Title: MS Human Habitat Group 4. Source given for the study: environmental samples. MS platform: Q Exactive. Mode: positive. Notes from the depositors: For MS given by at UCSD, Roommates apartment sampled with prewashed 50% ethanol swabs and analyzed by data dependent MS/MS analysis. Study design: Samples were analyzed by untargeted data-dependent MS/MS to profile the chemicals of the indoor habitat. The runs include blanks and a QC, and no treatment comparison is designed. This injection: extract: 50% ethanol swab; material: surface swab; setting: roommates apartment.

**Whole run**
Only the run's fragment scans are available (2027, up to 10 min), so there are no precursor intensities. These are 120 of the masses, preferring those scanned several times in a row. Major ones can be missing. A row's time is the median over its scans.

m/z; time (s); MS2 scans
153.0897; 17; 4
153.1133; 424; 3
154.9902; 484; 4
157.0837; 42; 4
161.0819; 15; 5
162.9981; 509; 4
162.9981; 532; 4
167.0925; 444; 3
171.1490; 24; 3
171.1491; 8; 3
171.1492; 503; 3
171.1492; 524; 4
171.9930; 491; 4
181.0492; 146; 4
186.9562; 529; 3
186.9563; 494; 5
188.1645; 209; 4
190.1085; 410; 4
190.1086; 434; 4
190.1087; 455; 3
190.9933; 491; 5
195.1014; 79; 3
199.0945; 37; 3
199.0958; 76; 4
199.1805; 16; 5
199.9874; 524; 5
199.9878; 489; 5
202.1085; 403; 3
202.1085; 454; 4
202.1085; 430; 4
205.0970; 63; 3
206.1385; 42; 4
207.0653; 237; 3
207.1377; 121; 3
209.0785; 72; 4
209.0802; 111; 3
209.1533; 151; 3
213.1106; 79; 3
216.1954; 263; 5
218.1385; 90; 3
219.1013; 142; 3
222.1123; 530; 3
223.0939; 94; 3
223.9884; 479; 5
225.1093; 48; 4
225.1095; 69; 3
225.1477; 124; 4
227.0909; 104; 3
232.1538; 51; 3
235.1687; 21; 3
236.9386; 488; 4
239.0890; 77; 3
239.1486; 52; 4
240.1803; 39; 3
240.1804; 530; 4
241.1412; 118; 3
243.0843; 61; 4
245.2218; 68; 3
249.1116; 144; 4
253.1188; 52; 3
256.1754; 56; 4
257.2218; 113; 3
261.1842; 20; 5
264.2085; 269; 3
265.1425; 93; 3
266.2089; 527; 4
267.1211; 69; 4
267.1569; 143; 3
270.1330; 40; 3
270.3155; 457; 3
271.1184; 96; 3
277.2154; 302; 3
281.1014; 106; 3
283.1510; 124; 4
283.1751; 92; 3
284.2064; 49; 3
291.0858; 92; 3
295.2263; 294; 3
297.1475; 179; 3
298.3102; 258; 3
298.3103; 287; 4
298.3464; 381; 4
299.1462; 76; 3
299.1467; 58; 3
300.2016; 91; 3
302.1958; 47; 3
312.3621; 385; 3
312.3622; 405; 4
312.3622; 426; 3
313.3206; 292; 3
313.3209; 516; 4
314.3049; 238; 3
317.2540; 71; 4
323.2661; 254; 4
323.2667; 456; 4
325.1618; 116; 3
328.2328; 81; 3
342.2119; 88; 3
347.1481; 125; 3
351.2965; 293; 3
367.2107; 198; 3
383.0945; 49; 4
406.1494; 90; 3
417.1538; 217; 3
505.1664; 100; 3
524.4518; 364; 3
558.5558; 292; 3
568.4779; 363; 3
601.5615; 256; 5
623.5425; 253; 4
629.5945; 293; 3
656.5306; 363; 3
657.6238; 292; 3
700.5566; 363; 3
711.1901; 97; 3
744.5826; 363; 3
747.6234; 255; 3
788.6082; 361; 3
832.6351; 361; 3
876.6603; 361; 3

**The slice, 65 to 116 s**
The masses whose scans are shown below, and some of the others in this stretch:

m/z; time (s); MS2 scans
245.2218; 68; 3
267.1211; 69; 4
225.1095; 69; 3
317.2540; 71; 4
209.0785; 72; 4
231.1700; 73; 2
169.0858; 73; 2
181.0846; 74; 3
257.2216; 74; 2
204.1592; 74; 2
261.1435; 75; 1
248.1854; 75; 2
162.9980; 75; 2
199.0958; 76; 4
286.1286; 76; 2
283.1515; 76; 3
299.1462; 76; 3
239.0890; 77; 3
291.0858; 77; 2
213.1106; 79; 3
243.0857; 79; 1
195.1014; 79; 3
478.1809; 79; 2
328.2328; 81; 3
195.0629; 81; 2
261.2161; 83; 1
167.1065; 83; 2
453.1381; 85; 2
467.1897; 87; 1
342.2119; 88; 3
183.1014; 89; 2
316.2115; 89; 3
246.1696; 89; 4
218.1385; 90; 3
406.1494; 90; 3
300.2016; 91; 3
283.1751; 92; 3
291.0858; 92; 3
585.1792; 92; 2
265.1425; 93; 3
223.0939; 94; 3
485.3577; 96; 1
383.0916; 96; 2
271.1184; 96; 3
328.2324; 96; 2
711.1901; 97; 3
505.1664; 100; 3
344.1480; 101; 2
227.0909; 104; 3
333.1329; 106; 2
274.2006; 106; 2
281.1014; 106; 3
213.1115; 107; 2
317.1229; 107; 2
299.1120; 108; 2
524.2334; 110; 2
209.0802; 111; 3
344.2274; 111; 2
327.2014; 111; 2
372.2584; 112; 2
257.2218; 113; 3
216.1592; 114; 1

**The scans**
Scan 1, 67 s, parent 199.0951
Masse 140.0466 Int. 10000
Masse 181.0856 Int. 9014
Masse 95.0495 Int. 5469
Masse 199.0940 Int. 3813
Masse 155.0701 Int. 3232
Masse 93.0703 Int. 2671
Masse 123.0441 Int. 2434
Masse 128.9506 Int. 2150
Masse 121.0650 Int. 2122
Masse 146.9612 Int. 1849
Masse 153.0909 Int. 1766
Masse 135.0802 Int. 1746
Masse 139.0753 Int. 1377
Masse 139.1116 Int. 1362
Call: Neutral losses: H2O to 181.0856, CH2O2 to 153.0909, C2H4O2 to 139.0753, CH2O2 + H2O to 135.0802. Fragments with one fitting formula: 155.0701 C8H11O3+, 139.1116 C9H15O+, 135.0802 C9H11O+, 123.0441 C7H7O2+, 121.0650 C8H9O+, 95.0495 C6H7O+, 93.0703 C7H9+. No confident formula. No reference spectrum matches.

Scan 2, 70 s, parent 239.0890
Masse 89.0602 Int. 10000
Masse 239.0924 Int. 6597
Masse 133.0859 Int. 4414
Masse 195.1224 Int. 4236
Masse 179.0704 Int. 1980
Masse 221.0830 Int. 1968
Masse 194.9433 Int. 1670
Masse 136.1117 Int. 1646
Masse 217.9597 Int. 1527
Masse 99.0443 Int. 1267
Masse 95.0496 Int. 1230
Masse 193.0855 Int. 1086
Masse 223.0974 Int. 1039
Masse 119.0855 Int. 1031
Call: Fragments with one fitting formula: 133.0859 C6H13O3+, 99.0443 C5H7O2+, 95.0496 C6H7O+, 89.0602 C4H9O2+. No confident formula. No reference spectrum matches.

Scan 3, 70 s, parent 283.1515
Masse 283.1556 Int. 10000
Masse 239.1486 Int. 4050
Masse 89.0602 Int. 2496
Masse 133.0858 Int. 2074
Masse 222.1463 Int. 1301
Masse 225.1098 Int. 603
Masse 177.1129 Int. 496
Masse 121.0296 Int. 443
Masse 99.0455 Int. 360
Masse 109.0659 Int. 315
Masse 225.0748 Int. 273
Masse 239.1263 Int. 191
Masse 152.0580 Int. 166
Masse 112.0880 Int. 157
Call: Fragments with one fitting formula: 133.0858 C6H13O3+, 89.0602 C4H9O2+. No confident formula. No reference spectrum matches.

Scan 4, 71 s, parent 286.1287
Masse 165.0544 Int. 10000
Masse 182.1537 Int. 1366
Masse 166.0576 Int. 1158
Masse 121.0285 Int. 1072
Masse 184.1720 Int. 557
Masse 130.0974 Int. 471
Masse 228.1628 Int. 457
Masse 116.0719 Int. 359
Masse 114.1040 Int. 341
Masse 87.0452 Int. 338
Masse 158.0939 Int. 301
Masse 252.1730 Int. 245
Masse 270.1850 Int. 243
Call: Ranked ion formulas (unconfirmed): C13H20NO6+ 0.39. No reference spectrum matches.

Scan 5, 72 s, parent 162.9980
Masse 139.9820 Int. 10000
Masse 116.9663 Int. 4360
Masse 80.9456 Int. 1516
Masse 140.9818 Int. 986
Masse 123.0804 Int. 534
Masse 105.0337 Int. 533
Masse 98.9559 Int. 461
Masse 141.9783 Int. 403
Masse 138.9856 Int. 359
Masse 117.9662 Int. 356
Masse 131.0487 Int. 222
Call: Reads as inorganic or metal-containing ion.

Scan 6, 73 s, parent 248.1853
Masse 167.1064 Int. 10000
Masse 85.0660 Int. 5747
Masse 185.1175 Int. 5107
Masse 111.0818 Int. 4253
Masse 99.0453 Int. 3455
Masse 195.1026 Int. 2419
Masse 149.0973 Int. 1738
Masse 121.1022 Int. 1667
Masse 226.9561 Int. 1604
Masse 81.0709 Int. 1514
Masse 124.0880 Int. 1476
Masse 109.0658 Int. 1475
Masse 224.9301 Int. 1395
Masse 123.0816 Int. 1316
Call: Ion formula probably C12H26NO4+. This scan alone may not settle the call.

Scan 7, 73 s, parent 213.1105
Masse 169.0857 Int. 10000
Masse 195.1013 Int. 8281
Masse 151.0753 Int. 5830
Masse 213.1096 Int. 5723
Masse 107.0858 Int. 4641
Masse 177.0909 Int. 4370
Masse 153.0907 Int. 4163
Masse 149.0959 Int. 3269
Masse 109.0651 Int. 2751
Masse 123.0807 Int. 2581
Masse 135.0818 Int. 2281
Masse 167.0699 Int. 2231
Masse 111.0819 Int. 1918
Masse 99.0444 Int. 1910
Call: Neutral losses: H2O to 195.1013, 2 H2O to 177.0909, C2H4O2 to 153.0907, CH2O2 + H2O to 149.0959. Fragments with one fitting formula: 149.0959 C10H13O+, 123.0807 C8H11O+, 109.0651 C7H9O+, 107.0858 C8H11+. No confident formula. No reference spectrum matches.

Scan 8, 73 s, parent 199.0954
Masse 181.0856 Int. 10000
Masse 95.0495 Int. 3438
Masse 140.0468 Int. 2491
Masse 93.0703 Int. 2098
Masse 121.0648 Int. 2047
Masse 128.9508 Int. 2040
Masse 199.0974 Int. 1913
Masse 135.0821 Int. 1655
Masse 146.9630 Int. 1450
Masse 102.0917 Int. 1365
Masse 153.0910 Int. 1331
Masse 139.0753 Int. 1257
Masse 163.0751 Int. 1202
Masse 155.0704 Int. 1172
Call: Ion C10H15O4+, likely [M+H]+ of C10H14O4; structure open.
Assigned peaks: 93.0703 = C7H9+; 95.0495 = C6H7O+; 121.0648 = C8H9O+ (loss of C2H6O3); 139.0753 = C8H11O2+ (loss of C2H4O2); 140.0468 = C7H8O3+•; 153.0910 = C9H13O2+ (loss of CH2O2); 155.0704 = C8H11O3+ (loss of C2H4O); 163.0751 = C10H11O2+ (loss of 2 H2O); 181.0856 = C10H13O3+ (loss of H2O); 199.0974 = precursor

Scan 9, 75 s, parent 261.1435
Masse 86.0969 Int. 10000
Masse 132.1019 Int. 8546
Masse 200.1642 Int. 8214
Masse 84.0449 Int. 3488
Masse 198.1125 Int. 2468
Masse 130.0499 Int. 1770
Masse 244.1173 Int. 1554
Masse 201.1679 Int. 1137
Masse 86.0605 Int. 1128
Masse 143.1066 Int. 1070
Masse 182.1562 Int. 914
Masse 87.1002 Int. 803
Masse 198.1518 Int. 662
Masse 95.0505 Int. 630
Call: Neutral losses: NH3 to 244.1173, C5H7NO3 to 132.1019. Fragments with one fitting formula: 143.1066 C8H15O2+, 132.1019 C6H14NO2+, 130.0499 C5H8NO3+, 86.0969 C5H12N+, 86.0605 C4H8NO+, 84.0449 C4H6NO+. No confident formula. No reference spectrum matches.

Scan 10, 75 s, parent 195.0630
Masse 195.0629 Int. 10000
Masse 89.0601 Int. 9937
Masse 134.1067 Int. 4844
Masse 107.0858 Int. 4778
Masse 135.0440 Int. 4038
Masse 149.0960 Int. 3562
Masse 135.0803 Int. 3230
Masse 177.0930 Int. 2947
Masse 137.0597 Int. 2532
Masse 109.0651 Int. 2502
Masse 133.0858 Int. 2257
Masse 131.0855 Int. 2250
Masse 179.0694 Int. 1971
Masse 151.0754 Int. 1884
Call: Fragments with one fitting formula: 109.0651 C7H9O+, 89.0601 C4H9O2+. No confident formula. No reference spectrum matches.

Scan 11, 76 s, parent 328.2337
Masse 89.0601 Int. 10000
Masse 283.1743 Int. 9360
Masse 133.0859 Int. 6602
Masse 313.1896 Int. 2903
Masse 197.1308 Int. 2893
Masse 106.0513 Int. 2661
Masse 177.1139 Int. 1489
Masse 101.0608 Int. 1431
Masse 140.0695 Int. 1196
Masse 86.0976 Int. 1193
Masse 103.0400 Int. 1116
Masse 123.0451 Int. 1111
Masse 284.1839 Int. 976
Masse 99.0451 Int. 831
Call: Ion C14H34NO7+, likely [M+NH4]+ of C14H30O7; structure open. This scan alone may not settle the call.
Assigned peaks: 89.0601 = C4H9O2+; 133.0859 = C6H13O3+; 177.1139 = C11H15NO+•; 283.1743 = C12H27O7+ (loss of C2H7N)
Structure candidates for C14H30O7 [M+NH4]+, most likely first: CCOCCOCCOCCOCCOCCOCCO: 27%; CCC(O)COCCOCCOCCOCCOCCO: 3%; none of these: 70%

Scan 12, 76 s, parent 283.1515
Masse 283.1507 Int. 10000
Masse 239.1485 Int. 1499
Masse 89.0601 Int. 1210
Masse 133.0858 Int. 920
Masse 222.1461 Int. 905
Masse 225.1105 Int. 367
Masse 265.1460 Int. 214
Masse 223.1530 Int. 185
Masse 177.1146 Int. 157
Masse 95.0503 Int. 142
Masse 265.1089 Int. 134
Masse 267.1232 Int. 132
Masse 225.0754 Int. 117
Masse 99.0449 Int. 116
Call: Ion formula probably C13H24NaO5+. The call may need more than this one scan.
Assigned peaks: 89.0601 = C4H9O2+; 99.0449 = C5H7O2+; 133.0858 = C6H13O3+; 225.1105 = C10H18NaO4+ (loss of C3H6O); 283.1507 = precursor

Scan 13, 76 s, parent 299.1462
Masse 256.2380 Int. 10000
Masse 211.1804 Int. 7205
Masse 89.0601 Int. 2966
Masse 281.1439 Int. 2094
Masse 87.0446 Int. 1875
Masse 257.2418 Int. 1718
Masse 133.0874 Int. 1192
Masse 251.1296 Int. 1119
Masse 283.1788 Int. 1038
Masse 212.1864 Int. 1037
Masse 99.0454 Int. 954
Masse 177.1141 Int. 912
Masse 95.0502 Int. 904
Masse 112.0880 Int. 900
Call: Fragments with one fitting formula: 89.0601 C4H9O2+, 87.0446 C4H7O2+. No confident formula. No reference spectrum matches.

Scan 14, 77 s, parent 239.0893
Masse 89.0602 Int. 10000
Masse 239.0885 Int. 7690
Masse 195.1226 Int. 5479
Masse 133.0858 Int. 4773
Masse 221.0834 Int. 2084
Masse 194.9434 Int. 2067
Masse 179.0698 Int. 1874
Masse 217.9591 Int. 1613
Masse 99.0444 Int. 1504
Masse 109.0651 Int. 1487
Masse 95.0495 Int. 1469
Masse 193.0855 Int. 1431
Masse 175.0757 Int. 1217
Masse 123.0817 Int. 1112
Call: Ion formula probably C10H16NaO5+. This scan alone may not settle the call.

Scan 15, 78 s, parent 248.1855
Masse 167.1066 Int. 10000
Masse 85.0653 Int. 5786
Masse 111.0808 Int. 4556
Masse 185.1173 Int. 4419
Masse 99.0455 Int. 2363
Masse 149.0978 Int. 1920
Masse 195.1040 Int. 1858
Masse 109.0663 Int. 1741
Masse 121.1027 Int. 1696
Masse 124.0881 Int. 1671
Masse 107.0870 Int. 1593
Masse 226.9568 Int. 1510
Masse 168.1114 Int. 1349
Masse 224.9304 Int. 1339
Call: Ion C12H26NO4+, likely [M+NH4]+ of C12H22O4; structure open.
Assigned peaks: 85.0653 = C5H9O+; 111.0808 = C7H11O+; 167.1066 = C10H15O2+; 185.1173 = C10H17O3+

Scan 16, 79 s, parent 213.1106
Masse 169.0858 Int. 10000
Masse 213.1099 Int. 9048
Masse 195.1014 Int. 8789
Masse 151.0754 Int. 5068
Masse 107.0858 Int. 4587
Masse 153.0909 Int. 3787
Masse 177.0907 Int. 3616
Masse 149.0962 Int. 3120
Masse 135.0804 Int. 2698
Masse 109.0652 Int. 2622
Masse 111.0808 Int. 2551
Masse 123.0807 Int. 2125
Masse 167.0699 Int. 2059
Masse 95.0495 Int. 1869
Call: Neutral losses: H2O to 195.1014, 2 H2O to 177.0907, C2H6O to 167.0699, C2H4O2 to 153.0909. Fragments with one fitting formula: 149.0962 C10H13O+, 135.0804 C9H11O+, 123.0807 C8H11O+, 111.0808 C7H11O+, 109.0652 C7H9O+, 107.0858 C8H11+, 95.0495 C6H7O+. No confident formula. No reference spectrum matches.

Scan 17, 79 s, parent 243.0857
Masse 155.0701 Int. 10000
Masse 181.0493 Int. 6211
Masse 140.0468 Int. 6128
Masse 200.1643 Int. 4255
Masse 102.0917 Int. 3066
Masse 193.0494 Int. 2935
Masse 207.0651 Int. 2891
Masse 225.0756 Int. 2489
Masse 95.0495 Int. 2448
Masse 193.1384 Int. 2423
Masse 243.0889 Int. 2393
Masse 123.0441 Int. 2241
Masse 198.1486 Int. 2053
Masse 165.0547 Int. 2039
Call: Tentatively 2,3-dihydroxy-1-(4-hydroxy-3,5-dimethoxyphenyl)propan-1-one, COc1cc(C(=O)C(O)CO)cc(OC)c1O or a related isomer (C11H14O6, [M+H]+).
Assigned peaks: 95.0495 = C6H7O+; 123.0441 = C7H7O2+; 140.0468 = C7H8O3+•; 155.0701 = C8H11O3+ (loss of C3H4O3); 165.0547 = C9H9O3+ (loss of C2H6O3); 181.0493 = C9H9O4+ (loss of C2H6O2); 193.0494 = C10H9O4+; 207.0651 = C11H11O4+ (loss of 2 H2O); 225.0756 = C11H13O5+ (loss of H2O); 243.0889 = precursor
Structure candidates for C11H14O6 [M+H]+, most likely first: 2,3-dihydroxy-1-(4-hydroxy-3,5-dimethoxyphenyl)propan-1-one, COc1cc(C(=O)C(O)CO)cc(OC)c1O: 41%; methyl 2-hydroxy-2-(4-hydroxy-3,5-dimethoxyphenyl)acetate, COC(=O)C(O)c1cc(OC)c(O)c(OC)c1: 4%; none of these: 55%

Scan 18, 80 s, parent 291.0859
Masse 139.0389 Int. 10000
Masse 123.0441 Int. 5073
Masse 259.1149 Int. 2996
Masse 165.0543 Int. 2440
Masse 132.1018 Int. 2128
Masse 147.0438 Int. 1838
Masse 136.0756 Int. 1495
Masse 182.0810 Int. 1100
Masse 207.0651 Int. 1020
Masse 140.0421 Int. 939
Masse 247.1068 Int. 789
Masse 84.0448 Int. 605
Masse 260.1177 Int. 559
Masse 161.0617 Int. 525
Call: Likely epicatechin, Oc1cc(O)c2c(c1)OC(c1ccc(O)c(O)c1)C(O)C2 (C15H14O6, [M+H]+). Class: Flavonoids.
Assigned peaks: 123.0441 = C7H7O2+; 139.0389 = C7H7O3+; 147.0438 = C9H7O2+; 165.0543 = C9H9O3+; 207.0651 = C11H11O4+ (loss of C4H4O2)
Structure candidates for C15H14O6 [M+H]+, most likely first: epicatechin, Oc1cc(O)c2c(c1)OC(c1ccc(O)c(O)c1)C(O)C2: 80%; Oc1cc(O)c(CC2OC2c2ccc(O)c(O)c2)c(O)c1: 3%; none of these: 17%

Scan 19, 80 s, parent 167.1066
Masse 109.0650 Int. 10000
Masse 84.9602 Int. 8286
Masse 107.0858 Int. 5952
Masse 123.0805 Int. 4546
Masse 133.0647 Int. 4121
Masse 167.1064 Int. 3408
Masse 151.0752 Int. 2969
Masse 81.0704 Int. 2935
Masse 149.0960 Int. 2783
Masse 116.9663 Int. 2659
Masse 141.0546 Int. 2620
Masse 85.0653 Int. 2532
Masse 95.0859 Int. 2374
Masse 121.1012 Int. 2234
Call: Neutral losses: H2O to 149.0960, CH2O2 to 121.1012, C2H4O2 to 107.0858. Fragments with one fitting formula: 149.0960 C10H13O+, 123.0805 C8H11O+, 121.1012 C9H13+, 109.0650 C7H9O+, 107.0858 C8H11+, 95.0859 C7H11+, 85.0653 C5H9O+, 81.0704 C6H9+. No confident formula. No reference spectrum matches.

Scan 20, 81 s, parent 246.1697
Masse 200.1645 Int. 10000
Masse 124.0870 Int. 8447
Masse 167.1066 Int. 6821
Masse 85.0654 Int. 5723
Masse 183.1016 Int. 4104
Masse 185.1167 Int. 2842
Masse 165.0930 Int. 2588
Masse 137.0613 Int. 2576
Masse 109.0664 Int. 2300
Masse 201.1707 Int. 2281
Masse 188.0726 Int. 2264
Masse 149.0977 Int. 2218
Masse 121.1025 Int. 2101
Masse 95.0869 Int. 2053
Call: Ion formula probably C12H24NO4+.

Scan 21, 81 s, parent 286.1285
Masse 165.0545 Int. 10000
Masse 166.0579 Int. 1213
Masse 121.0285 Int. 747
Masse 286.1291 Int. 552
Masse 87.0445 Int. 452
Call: Ranked ion formulas (unconfirmed): C13H20NO6+ 0.74. If C13H20NO6+: fragments: 165.0545 C9H9O3+, 121.0285 C7H5O2+, 87.0445 C4H7O2+. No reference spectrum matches.

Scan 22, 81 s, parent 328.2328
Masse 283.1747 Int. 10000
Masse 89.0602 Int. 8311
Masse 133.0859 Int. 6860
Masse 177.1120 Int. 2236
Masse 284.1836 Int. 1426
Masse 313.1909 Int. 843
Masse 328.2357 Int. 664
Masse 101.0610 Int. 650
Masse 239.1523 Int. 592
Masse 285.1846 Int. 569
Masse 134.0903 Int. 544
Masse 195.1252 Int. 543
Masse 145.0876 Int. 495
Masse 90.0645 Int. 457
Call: Tentatively CCOCCOCCOCCOCCOCCOCCO (C14H30O7, [M+NH4]+). Class: Organooxygen compounds.
Assigned peaks: 89.0602 = C4H9O2+; 133.0859 = C6H13O3+; 177.1120 = C8H17O4+; 283.1747 = C12H27O7+ (loss of C2H7N); 328.2357 = precursor
Structure candidates for C14H30O7 [M+NH4]+, most likely first: CCOCCOCCOCCOCCOCCOCCO: 61%; none of these: 39%

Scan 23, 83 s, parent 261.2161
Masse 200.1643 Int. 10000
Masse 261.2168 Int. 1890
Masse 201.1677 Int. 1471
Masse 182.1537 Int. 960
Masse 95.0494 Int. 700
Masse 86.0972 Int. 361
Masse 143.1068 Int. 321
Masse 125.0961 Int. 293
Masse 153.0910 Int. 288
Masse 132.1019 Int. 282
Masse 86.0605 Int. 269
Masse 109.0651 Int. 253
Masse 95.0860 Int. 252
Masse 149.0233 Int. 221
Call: Ranked ion formulas (unconfirmed): C13H29N2O3+ 0.11. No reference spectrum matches.

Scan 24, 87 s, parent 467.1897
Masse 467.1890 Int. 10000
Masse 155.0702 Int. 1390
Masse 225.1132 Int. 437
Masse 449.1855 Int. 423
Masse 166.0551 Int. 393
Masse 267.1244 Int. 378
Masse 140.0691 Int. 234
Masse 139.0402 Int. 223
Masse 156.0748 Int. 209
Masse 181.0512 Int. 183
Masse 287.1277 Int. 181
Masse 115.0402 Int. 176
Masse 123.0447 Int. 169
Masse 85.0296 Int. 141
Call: Neutral losses: C6H12O6 to 287.1277. Fragments with one fitting formula: 155.0702 C8H11O3+. No confident formula. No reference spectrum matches.

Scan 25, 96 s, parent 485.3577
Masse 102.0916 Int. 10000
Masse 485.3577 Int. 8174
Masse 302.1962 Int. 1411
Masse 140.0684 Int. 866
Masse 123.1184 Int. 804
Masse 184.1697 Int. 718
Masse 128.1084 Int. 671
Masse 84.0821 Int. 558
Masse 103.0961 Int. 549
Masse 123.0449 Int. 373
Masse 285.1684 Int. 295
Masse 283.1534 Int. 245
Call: Ion C26H49N2O6+, likely [M+H]+ of C26H48N2O6; structure open. This scan alone may not settle the call.
Assigned peaks: 102.0916 = C5H12NO+; 184.1697 = C11H22NO+; 302.1962 = C15H28NO5+; 485.3577 = precursor
Structure candidates for C26H48N2O6 [M+H]+, most likely first: CC1(C)CC(OC(=O)CCC(=O)OC2CC(C)(C)N(CCO)C(C)(C)C2)CC(C)(C)N1CCO: 44%; CCON1C(C)(C)CC(OC(=O)CCC(=O)OC2CC(C)(C)N(OCC)C(C)(C)C2)CC1(C)C: 5%; none of these: 51%

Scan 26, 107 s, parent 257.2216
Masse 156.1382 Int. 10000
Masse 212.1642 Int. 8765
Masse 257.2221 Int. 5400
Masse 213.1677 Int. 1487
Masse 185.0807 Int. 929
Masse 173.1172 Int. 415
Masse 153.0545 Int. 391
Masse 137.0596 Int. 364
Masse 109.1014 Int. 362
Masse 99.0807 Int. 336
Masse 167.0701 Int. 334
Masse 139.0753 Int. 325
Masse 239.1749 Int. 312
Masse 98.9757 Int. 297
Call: Neutral losses: C2H7N to 212.1642. Fragments with one fitting formula: 156.1382 C9H18NO+. Ranked ion formulas (unconfirmed): C14H29N2O2+ 0.42. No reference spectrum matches.

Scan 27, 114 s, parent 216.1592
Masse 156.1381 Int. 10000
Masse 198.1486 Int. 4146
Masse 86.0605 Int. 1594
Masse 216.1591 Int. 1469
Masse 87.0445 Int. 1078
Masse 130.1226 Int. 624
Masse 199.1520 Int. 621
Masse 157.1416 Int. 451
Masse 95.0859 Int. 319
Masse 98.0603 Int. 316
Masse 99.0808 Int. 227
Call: Ion C11H22NO3+, likely [M+H]+ of C11H21NO3; structure open. Class: Carboxylic acids and derivatives. This scan alone may not settle the call.
Assigned peaks: 86.0605 = C4H8NO+; 87.0445 = C4H7O2+; 130.1226 = C7H16NO+ (loss of C4H6O2); 156.1381 = C9H18NO+ (loss of C2H4O2); 198.1486 = C11H20NO2+ (loss of H2O); 216.1591 = precursor

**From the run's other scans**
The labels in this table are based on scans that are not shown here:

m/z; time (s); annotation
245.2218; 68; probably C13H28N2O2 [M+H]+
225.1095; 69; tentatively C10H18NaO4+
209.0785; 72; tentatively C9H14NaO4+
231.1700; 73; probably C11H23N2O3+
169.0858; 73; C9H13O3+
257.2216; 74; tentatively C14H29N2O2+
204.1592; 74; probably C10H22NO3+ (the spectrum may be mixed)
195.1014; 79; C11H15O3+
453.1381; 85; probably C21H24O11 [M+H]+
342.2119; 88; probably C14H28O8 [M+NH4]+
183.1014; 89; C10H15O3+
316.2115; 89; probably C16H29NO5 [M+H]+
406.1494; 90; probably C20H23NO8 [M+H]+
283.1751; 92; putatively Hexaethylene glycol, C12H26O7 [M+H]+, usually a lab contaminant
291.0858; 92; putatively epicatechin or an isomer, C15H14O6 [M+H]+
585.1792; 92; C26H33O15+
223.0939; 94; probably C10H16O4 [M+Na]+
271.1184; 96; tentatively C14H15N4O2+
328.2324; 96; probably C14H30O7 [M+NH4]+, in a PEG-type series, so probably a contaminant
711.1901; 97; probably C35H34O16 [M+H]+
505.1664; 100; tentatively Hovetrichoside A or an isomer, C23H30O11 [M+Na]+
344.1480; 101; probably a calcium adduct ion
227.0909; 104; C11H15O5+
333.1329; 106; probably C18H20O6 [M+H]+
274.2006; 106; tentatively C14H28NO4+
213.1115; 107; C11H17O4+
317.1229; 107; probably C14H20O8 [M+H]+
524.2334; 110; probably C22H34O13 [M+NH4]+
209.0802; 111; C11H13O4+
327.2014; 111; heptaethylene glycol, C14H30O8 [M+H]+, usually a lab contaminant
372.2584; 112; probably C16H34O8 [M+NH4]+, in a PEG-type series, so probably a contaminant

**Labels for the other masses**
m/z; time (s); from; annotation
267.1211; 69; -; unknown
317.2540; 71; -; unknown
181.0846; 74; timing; probably [M+H-H2O]+ of the molecule that gives 199.0958 (C10H14O4)
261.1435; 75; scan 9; unknown
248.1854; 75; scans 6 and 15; probably C12H22O4 [M+NH4]+
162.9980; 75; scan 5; probably an inorganic or metal-containing ion
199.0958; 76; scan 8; probably C10H14O4 [M+H]+
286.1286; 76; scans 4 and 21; unknown
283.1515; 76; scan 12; tentatively C13H24NaO5+
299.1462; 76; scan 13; unknown
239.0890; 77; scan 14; tentatively C10H16NaO5+
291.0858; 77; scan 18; likely epicatechin, C15H14O6 [M+H]+
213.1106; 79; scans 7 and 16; unknown
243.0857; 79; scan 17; tentatively 2,3-dihydroxy-1-(4-hydroxy-3,5-dimethoxyphenyl)propan-1-one or an isomer, C11H14O6 [M+H]+
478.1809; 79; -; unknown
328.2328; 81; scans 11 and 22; tentatively CCOCCOCCOCCOCCOCCOCCO, C14H30O7 [M+NH4]+, usually a lab contaminant
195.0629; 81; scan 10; unknown
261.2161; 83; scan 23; unknown
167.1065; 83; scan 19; unknown
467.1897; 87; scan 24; unknown
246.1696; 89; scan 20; tentatively C12H24NO4+
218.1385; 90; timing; probably [M+NH4]+ of the molecule that gives 223.0939 (C10H16O4)
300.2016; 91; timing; probably [M+NH4]+ of the molecule that gives 283.1751 (putatively Hexaethylene glycol), usually a lab contaminant
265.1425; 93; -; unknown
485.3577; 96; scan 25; probably C26H48N2O6 [M+H]+
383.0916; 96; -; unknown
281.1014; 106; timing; probably [M+H-2H2O]+ of the molecule that gives 317.1229 (C14H20O8)
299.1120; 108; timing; probably [M+H-H2O]+ of the molecule that gives 317.1229 (C14H20O8)
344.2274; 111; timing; probably [M+NH4]+ of the molecule that gives 327.2014 (heptaethylene glycol), usually a lab contaminant
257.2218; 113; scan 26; unknown
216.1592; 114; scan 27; probably C11H21NO3 [M+H]+

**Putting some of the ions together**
- At 76 s, 2 masses probably come from one molecule, C10H14O4: 199.0958 [M+H]+ and 181.0846 [M+H-H2O]+.
- At 92 s, 2 masses probably come from one molecule, putatively Hexaethylene glycol (C12H26O7), usually a lab contaminant: 283.1751 [M+H]+ and 300.2016 [M+NH4]+.
- At 94 s, 2 masses probably come from one molecule, C10H16O4: 223.0939 [M+Na]+ and 218.1385 [M+NH4]+.
- At 107 s, 3 masses probably come from one molecule, C14H20O8: 317.1229 [M+H]+, 299.1120 [M+H-H2O]+ and 281.1014 [M+H-2H2O]+.
- At 111 s, 2 masses probably come from one molecule, heptaethylene glycol (C14H30O8), usually a lab contaminant: 327.2014 [M+H]+ and 344.2274 [M+NH4]+.